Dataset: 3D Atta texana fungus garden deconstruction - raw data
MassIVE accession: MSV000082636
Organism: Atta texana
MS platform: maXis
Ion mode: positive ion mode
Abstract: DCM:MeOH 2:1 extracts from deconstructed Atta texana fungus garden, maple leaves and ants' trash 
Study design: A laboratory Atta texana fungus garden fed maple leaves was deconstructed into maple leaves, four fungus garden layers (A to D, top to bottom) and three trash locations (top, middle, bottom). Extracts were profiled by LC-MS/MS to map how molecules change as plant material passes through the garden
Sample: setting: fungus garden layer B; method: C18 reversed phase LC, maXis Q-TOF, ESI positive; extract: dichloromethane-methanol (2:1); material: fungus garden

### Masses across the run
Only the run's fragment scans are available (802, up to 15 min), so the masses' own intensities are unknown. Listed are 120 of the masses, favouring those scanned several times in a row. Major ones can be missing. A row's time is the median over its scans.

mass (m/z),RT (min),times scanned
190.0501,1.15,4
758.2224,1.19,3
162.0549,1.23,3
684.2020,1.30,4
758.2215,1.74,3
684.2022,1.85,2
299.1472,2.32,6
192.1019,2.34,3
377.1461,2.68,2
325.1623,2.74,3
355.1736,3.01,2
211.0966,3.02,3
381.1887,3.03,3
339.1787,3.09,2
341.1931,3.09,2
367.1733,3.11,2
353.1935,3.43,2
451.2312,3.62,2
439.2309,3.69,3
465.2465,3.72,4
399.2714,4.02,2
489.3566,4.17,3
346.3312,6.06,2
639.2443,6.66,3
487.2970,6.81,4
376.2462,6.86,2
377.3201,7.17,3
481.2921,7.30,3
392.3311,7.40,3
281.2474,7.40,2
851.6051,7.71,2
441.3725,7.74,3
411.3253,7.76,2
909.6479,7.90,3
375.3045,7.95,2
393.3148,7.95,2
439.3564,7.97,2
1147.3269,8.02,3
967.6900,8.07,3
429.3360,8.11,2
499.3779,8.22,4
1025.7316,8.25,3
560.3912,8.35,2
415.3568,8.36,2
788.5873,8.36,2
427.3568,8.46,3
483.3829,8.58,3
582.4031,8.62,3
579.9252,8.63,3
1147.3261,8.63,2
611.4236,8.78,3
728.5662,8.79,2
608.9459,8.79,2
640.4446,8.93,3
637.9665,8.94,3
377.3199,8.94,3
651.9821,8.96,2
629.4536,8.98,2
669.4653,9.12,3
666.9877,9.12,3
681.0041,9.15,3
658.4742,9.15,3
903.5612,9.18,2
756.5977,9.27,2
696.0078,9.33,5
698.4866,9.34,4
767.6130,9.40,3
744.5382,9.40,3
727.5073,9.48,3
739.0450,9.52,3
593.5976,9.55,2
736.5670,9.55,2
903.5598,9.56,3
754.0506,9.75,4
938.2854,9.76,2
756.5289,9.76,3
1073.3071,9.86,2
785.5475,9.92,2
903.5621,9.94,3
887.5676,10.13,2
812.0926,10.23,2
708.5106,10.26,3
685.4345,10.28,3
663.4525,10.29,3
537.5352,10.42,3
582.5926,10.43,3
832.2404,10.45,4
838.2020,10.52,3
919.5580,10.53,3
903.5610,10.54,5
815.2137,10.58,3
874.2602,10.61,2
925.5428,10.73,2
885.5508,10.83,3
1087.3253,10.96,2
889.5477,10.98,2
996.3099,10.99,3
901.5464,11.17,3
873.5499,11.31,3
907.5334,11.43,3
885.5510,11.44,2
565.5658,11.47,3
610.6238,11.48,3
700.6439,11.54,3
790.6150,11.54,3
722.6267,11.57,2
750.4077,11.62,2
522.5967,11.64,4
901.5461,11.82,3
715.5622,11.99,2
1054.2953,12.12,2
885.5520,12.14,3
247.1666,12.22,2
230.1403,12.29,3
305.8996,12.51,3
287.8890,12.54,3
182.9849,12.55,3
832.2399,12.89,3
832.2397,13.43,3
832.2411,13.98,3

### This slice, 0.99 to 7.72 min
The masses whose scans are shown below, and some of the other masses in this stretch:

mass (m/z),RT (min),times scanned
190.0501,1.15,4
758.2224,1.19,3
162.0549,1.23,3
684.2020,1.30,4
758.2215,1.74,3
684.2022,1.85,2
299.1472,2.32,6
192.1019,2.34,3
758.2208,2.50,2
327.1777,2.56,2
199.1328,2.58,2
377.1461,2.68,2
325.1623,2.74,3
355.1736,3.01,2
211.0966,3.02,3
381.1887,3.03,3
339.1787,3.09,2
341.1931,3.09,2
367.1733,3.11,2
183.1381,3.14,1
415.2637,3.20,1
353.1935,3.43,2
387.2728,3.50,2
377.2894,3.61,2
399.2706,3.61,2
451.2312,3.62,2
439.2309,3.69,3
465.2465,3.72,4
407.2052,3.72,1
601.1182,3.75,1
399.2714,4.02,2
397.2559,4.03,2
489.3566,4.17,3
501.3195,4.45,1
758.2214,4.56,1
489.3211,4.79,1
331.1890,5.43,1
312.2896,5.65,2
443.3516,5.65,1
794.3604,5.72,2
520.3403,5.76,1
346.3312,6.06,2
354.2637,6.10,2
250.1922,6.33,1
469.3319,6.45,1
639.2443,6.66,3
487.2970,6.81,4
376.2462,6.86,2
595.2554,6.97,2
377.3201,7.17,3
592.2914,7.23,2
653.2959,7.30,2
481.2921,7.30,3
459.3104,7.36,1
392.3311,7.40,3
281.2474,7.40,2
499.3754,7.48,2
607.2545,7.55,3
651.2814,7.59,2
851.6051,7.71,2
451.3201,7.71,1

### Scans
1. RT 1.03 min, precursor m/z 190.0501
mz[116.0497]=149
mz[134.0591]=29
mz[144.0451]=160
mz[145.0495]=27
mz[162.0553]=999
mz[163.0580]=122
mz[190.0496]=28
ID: [M+H]+ of C10H7NO3, probably Kynurenic acid, O=C(O)c1cc(=O)c2ccccc2[nH]1.
Candidates for C10H7NO3 [M+H]+, with the chance of each: Kynurenic acid, O=C(O)c1cc(=O)c2ccccc2[nH]1: 0.80; 8-hydroxy-2-quinolinecarboxylic acid, O=C(O)c1ccc2cccc(O)c2n1: 0.05; other: 0.15
Peak formulas, by exact mass: 116.0497 C8H6N+ (C2H2O3 lost); 144.0451 C9H6NO+ (CH2O2 lost); 162.0553 C9H8NO2+ (CO lost); 190.0496 precursor

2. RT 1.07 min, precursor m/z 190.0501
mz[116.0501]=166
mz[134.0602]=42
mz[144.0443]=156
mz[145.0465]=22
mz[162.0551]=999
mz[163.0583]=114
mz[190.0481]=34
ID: [M+H]+ of C10H7NO3, probably Kynurenic acid, O=C(O)c1cc(=O)c2ccccc2[nH]1. Class: Quinolines and derivatives.
Candidates for C10H7NO3 [M+H]+, with the chance of each: Kynurenic acid, O=C(O)c1cc(=O)c2ccccc2[nH]1: 0.80; 8-hydroxy-2-quinolinecarboxylic acid, O=C(O)c1ccc2cccc(O)c2n1: 0.05; other: 0.15
Peak formulas, by exact mass: 116.0501 C8H6N+ (C2H2O3 lost); 134.0602 C8H8NO+ (C2O2 lost); 144.0443 C9H6NO+ (CH2O2 lost); 162.0551 C9H8NO2+ (CO lost); 190.0481 precursor

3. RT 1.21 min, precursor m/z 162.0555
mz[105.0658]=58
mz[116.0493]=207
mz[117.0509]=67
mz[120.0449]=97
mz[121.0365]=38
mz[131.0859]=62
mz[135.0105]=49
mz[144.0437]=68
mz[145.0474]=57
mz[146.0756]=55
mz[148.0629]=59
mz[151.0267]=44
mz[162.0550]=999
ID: Tentative composition C9H8NO2+. A better scan would help confirm this.

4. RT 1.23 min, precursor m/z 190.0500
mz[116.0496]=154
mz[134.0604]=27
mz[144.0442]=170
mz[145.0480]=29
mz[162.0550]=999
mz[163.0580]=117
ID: [M+H]+ of C10H7NO3, probably Kynurenic acid, O=C(O)c1cc(=O)c2ccccc2[nH]1. Class: Quinolines and derivatives.
Candidates for C10H7NO3 [M+H]+, with the chance of each: Kynurenic acid, O=C(O)c1cc(=O)c2ccccc2[nH]1: 0.80; 8-hydroxy-2-quinolinecarboxylic acid, O=C(O)c1ccc2cccc(O)c2n1: 0.05; other: 0.15
Peak formulas, by exact mass: 116.0496 C8H6N+ (C2H2O3 lost); 144.0442 C9H6NO+ (CH2O2 lost); 162.0550 C9H8NO2+ (CO lost)

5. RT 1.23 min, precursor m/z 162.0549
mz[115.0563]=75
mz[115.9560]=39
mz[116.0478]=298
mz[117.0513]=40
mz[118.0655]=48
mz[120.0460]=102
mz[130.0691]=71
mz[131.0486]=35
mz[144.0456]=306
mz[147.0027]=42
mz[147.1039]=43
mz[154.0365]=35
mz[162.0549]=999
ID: Ion formula C9H8NO2+; adduct and structure open. A better scan would help confirm this.

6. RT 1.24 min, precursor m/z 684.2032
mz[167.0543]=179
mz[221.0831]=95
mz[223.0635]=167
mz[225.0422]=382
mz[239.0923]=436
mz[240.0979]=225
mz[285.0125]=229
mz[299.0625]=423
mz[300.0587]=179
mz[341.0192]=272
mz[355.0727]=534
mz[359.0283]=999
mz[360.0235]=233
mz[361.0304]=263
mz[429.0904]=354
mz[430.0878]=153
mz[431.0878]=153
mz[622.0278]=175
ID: Likely siloxane background ion.

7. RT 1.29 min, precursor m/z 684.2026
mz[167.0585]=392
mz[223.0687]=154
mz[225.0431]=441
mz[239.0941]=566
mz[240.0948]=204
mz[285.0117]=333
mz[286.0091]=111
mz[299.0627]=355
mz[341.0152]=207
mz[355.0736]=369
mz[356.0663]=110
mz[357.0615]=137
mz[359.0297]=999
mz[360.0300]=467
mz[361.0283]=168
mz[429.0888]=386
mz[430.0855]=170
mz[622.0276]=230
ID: Likely siloxane background ion.

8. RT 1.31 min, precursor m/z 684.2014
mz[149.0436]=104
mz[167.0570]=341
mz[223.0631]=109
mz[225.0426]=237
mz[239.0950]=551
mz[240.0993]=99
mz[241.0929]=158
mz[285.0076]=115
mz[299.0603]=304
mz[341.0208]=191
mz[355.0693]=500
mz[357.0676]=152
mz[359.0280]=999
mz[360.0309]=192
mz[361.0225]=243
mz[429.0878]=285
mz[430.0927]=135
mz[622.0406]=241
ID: Likely siloxane background ion.

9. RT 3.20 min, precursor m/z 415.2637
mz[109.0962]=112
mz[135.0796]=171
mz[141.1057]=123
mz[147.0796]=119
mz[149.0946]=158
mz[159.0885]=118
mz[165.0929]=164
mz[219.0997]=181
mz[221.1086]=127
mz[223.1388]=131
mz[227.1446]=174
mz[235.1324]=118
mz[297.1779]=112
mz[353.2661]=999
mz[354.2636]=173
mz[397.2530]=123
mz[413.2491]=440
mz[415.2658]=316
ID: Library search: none. Formula: undetermined. Neutral losses: H2O to 397.2530.

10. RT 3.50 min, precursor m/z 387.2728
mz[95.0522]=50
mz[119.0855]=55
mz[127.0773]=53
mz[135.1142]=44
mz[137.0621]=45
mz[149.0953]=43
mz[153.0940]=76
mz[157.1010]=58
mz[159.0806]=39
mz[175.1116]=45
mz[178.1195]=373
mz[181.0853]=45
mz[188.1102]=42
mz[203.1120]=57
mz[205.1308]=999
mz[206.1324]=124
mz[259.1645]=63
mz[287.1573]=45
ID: Ion formula C20H36N4NaO2+; adduct and structure open. A better scan would help confirm this.
Peak formulas, by exact mass: 119.0855 C9H11+; 149.0953 C10H13O+; 157.1010 C12H13+; 175.1116 C12H15O+; 178.1195 C9H17NNaO+; 205.1308 C10H18N2NaO+

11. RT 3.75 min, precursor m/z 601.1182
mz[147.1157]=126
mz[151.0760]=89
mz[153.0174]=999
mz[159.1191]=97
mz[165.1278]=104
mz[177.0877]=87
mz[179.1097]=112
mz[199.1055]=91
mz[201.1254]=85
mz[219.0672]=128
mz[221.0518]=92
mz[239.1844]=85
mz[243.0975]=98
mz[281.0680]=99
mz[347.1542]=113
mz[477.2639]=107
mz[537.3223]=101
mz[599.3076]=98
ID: Likely formula C28H24O15 ([M+H]+, ion C28H25O15+). Class: Flavonoids. A better scan would help confirm this.
Candidates for C28H24O15 [M+H]+, with the chance of each: CC1OC(Oc2c(-c3ccc(O)c(O)c3)oc3cc(O)cc(OC(=O)c4cc(O)c(O)c(O)c4)c3c2=O)C(O)C(O)C1O: 0.13; CC1OC(Oc2c(-c3ccc(O)c(O)c3)oc3cc(OC(=O)c4cc(O)c(O)c(O)c4)cc(O)c3c2=O)C(O)C(O)C1O (in silico): 0.05; other: 0.82
Peak formulas, by exact mass: 151.0760 C9H11O2+; 153.0174 C7H5O4+

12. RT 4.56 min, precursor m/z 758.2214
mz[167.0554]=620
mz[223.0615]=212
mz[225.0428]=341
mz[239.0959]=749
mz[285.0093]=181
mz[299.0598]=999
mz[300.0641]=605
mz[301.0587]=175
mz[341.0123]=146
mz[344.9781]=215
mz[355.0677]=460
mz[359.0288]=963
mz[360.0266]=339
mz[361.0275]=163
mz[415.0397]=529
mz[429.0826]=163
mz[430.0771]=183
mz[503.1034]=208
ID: Likely siloxane background ion.

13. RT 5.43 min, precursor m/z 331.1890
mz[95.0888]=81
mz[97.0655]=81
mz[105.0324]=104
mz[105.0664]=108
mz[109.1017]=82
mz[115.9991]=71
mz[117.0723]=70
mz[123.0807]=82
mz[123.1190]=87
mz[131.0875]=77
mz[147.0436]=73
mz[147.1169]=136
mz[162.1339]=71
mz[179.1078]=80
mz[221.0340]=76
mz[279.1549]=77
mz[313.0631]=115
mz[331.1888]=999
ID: Tentative composition C18H28NaO4+. A better scan would help confirm this.

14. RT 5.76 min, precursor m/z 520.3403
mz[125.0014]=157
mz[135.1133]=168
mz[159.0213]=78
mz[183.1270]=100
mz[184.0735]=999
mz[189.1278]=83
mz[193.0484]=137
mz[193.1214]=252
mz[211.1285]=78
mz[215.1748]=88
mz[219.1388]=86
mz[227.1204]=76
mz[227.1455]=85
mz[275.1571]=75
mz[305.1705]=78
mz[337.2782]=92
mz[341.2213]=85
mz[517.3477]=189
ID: Likely formula C26H50NO7P ([M+H]+, ion C26H51NO7P+). Class: Glycerophospholipids.
Peak formulas, by exact mass: 159.0213 C6H8O3P+; 184.0735 C5H15NO4P+; 189.1278 C13H17O+; 193.0484 C10H9O4+; 193.1214 C12H17O2+; 219.1388 C14H19O2+

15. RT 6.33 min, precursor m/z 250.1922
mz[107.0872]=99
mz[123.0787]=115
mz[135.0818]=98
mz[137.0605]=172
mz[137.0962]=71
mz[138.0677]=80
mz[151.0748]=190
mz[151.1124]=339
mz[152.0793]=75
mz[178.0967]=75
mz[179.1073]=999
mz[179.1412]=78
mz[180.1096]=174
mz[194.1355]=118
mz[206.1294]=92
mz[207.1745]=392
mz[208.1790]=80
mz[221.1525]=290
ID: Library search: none. Formula: undetermined. By mass alone: 151.1124 C10H15O+, 137.0962 C9H13O+.

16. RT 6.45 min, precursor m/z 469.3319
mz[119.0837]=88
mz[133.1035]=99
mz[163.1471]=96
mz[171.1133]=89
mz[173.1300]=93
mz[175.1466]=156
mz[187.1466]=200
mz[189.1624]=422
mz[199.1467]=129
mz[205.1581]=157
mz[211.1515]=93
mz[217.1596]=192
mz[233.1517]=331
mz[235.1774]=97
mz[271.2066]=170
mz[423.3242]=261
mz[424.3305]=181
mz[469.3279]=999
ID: Ion formula C30H45O4+; adduct and structure open.

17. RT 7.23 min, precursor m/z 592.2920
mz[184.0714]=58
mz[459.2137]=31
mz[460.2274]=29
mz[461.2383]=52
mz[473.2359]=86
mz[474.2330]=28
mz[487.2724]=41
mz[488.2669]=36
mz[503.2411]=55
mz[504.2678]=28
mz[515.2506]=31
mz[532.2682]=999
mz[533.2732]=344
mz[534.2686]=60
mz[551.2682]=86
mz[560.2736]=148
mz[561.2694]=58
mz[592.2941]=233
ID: Likely formula C35H37N5O4 ([M+H]+, ion C35H38N5O4+). Class: Tetrapyrroles and derivatives.
Peak formulas, by exact mass: 184.0714 C7H10N3O3+; 503.2411 C32H31N4O2+ (C3H7NO2 lost); 532.2682 C33H34N5O2+ (C2H4O2 lost); 592.2941 precursor

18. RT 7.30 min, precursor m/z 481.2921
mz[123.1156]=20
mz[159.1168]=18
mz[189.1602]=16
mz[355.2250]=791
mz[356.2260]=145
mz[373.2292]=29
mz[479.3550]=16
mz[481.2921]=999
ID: Likely formula C28H42O5 ([M+Na]+, ion C28H42NaO5+). Class: Prenol lipids.

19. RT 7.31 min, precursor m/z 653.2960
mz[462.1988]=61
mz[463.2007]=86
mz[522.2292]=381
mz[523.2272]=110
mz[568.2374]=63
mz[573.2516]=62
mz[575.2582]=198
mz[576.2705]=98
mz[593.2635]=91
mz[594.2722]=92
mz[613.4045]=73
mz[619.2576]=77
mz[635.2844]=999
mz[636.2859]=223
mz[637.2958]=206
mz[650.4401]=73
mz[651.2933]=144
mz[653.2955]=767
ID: Tentative composition C37H41N4O7+.
Candidates for C37H40N4O7 [M+H]+, with the chance of each: Haplophytine, COc1c(C23CCN(C)C4(CCC(=O)N4c4c(O)cccc42)C3=O)cc2c(c1OC)N(C)C1C=CC34CCCN5CCC21C53OC(=O)C4: 0.20; other: 0.80
Peak formulas, by exact mass: 463.2007 C30H27N2O3+; 523.2272 C35H29N3O2+•; 573.2516 C35H33N4O4+; 576.2705 C32H38N3O7+ (C5H3N lost); 593.2635 C36H37N2O6+ (CH4N2O lost); 619.2576 C36H35N4O6+; 635.2844 C37H39N4O6+ (H2O lost)

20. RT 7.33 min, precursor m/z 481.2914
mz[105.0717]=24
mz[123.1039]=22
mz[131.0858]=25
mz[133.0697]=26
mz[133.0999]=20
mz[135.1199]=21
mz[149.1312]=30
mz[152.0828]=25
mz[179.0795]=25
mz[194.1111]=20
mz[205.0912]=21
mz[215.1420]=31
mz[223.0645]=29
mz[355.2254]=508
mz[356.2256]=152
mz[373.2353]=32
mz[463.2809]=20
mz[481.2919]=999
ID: Likely formula C28H42O5 ([M+Na]+, ion C28H42NaO5+). A better scan would help confirm this.
Candidates for C28H42O5 [M+Na]+, with the chance of each: Chaxine B, CC(C)C(C)C=CC(C)C1CCC2C(=CC(=O)OC3(C)CCC(O)CC3=O)C(=O)CCC21C: 0.29; CC(C)C(C)C=CC(C)C1CCC2C(=CC(=O)OC3CCC(C)(O)C(=O)C3)C(=O)CCC21C: 0.04; other: 0.67
Peak formulas, by exact mass: 131.0858 C10H11+; 215.1420 C15H19O+; 463.2809 C28H40NaO4+ (H2O lost); 481.2919 precursor

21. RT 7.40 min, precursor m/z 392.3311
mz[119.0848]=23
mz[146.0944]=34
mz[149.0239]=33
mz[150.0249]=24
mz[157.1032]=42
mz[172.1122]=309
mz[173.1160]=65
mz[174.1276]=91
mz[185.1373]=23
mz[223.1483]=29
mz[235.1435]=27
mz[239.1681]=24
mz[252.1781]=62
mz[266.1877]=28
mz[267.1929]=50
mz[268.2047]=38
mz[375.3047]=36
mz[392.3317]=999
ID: Tentative composition C28H42N+. A better scan would help confirm this.
Peak formulas, by exact mass: 119.0848 C9H11+; 172.1122 C12H14N+; 174.1276 C12H16N+; 223.1483 C17H19+; 268.2047 C19H26N+; 375.3047 C28H39+ (NH3 lost); 392.3317 precursor

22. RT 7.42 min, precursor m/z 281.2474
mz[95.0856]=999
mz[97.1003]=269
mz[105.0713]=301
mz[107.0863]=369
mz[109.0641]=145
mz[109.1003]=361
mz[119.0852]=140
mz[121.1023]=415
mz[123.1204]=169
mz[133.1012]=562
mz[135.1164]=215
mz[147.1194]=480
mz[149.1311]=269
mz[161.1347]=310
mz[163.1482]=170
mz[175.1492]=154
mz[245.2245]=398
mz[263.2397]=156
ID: Ion formula C18H33O2+; adduct and structure open. A better scan would help confirm this.

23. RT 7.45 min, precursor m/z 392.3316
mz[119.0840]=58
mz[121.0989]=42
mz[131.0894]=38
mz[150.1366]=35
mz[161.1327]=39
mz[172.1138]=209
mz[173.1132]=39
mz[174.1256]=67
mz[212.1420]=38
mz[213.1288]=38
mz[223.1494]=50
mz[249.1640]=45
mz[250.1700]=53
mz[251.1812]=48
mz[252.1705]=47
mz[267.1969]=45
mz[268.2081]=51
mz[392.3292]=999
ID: Tentative composition C28H42N+. A better scan would help confirm this.

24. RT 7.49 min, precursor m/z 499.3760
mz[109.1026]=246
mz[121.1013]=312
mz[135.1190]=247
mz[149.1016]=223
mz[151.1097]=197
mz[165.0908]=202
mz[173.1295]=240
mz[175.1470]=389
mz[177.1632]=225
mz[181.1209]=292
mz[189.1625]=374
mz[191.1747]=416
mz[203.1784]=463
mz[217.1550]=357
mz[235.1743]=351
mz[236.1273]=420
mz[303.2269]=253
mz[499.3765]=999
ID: Ion formula C32H51O4+; adduct and structure open.

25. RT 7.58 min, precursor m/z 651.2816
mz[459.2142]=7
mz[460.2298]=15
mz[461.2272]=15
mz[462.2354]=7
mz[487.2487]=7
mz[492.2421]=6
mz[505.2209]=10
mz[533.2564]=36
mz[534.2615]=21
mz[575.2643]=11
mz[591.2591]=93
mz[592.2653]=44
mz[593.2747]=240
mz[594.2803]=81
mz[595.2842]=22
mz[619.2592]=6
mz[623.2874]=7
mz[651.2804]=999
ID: Tentative composition C37H39N4O7+. A better scan would help confirm this.
Peak formulas, by exact mass: 533.2564 C33H33N4O3+; 575.2643 C35H35N4O4+ (C2H4O3 lost); 591.2591 C35H35N4O5+ (C2H4O2 lost); 593.2747 C35H37N4O5+ (C2H2O2 lost); 651.2804 precursor

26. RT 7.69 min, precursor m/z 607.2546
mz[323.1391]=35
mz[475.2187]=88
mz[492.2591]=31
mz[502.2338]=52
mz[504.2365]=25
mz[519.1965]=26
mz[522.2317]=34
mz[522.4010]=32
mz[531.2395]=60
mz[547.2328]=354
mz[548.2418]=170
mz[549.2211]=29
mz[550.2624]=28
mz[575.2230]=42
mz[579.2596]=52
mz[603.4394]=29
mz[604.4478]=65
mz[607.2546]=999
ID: Tentative composition C35H35N4O6+.
Peak formulas, by exact mass: 323.1391 C19H19N2O3+; 502.2338 C29H32N3O5+; 531.2395 C33H31N4O3+ (C2H4O3 lost); 547.2328 C33H31N4O4+ (C2H4O2 lost); 579.2596 C34H35N4O5+ (CO lost); 607.2546 precursor

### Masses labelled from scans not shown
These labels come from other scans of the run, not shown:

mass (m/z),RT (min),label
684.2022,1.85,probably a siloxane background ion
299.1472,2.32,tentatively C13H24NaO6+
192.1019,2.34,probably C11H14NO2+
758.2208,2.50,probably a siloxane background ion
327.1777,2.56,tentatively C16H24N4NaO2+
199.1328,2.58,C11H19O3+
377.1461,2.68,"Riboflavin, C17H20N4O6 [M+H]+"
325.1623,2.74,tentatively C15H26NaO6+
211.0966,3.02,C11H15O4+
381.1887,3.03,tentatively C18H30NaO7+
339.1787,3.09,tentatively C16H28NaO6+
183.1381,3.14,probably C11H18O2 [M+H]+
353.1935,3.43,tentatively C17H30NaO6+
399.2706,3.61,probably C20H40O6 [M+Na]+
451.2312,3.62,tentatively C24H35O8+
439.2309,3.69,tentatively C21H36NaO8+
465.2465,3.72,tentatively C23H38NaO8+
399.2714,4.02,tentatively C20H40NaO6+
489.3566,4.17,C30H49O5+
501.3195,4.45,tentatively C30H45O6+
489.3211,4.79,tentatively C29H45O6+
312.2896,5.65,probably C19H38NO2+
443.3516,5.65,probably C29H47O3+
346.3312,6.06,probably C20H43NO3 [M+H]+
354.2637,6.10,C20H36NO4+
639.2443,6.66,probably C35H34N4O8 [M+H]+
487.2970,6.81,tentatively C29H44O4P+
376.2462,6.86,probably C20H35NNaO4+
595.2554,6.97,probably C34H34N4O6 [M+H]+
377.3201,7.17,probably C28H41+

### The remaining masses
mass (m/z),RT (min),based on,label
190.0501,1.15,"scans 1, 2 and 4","likely Kynurenic acid, C10H7NO3 [M+H]+"
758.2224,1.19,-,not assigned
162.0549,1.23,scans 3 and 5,tentatively C9H8NO2+
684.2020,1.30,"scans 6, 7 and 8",probably a siloxane background ion
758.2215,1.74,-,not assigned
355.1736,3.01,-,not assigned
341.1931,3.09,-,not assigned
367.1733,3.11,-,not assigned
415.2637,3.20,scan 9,not assigned
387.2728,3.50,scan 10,probably C20H36N4NaO2+
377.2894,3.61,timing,probably [M+H]+ of the molecule that gives 399.2706 (C20H40O6)
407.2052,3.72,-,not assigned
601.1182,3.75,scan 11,probably C28H24O15 [M+H]+
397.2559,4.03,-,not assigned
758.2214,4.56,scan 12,probably a siloxane background ion
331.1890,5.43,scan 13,tentatively C18H28NaO4+
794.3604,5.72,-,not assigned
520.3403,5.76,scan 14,probably C26H50NO7P [M+H]+
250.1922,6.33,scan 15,not assigned
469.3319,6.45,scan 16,probably C30H45O4+
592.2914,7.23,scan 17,probably C35H37N5O4 [M+H]+
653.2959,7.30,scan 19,tentatively C37H41N4O7+
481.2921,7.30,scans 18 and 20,probably C28H42O5 [M+Na]+
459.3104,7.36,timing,probably [M+H]+ of the molecule that gives 481.2921 (C28H42O5)
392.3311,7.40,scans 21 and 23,tentatively C28H42N+
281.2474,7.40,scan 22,probably C18H33O2+
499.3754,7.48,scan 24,probably C32H51O4+
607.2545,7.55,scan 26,tentatively C35H35N4O6+
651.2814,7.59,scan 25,tentatively C37H39N4O7+
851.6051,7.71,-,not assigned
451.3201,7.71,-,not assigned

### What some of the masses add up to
- At 3.61 min, 2 masses probably come from one molecule, C20H40O6: 399.2706 [M+Na]+ and 377.2894 [M+H]+.
- At 7.30 min, 2 masses probably come from one molecule, C28H42O5: 481.2921 [M+Na]+ and 459.3104 [M+H]+.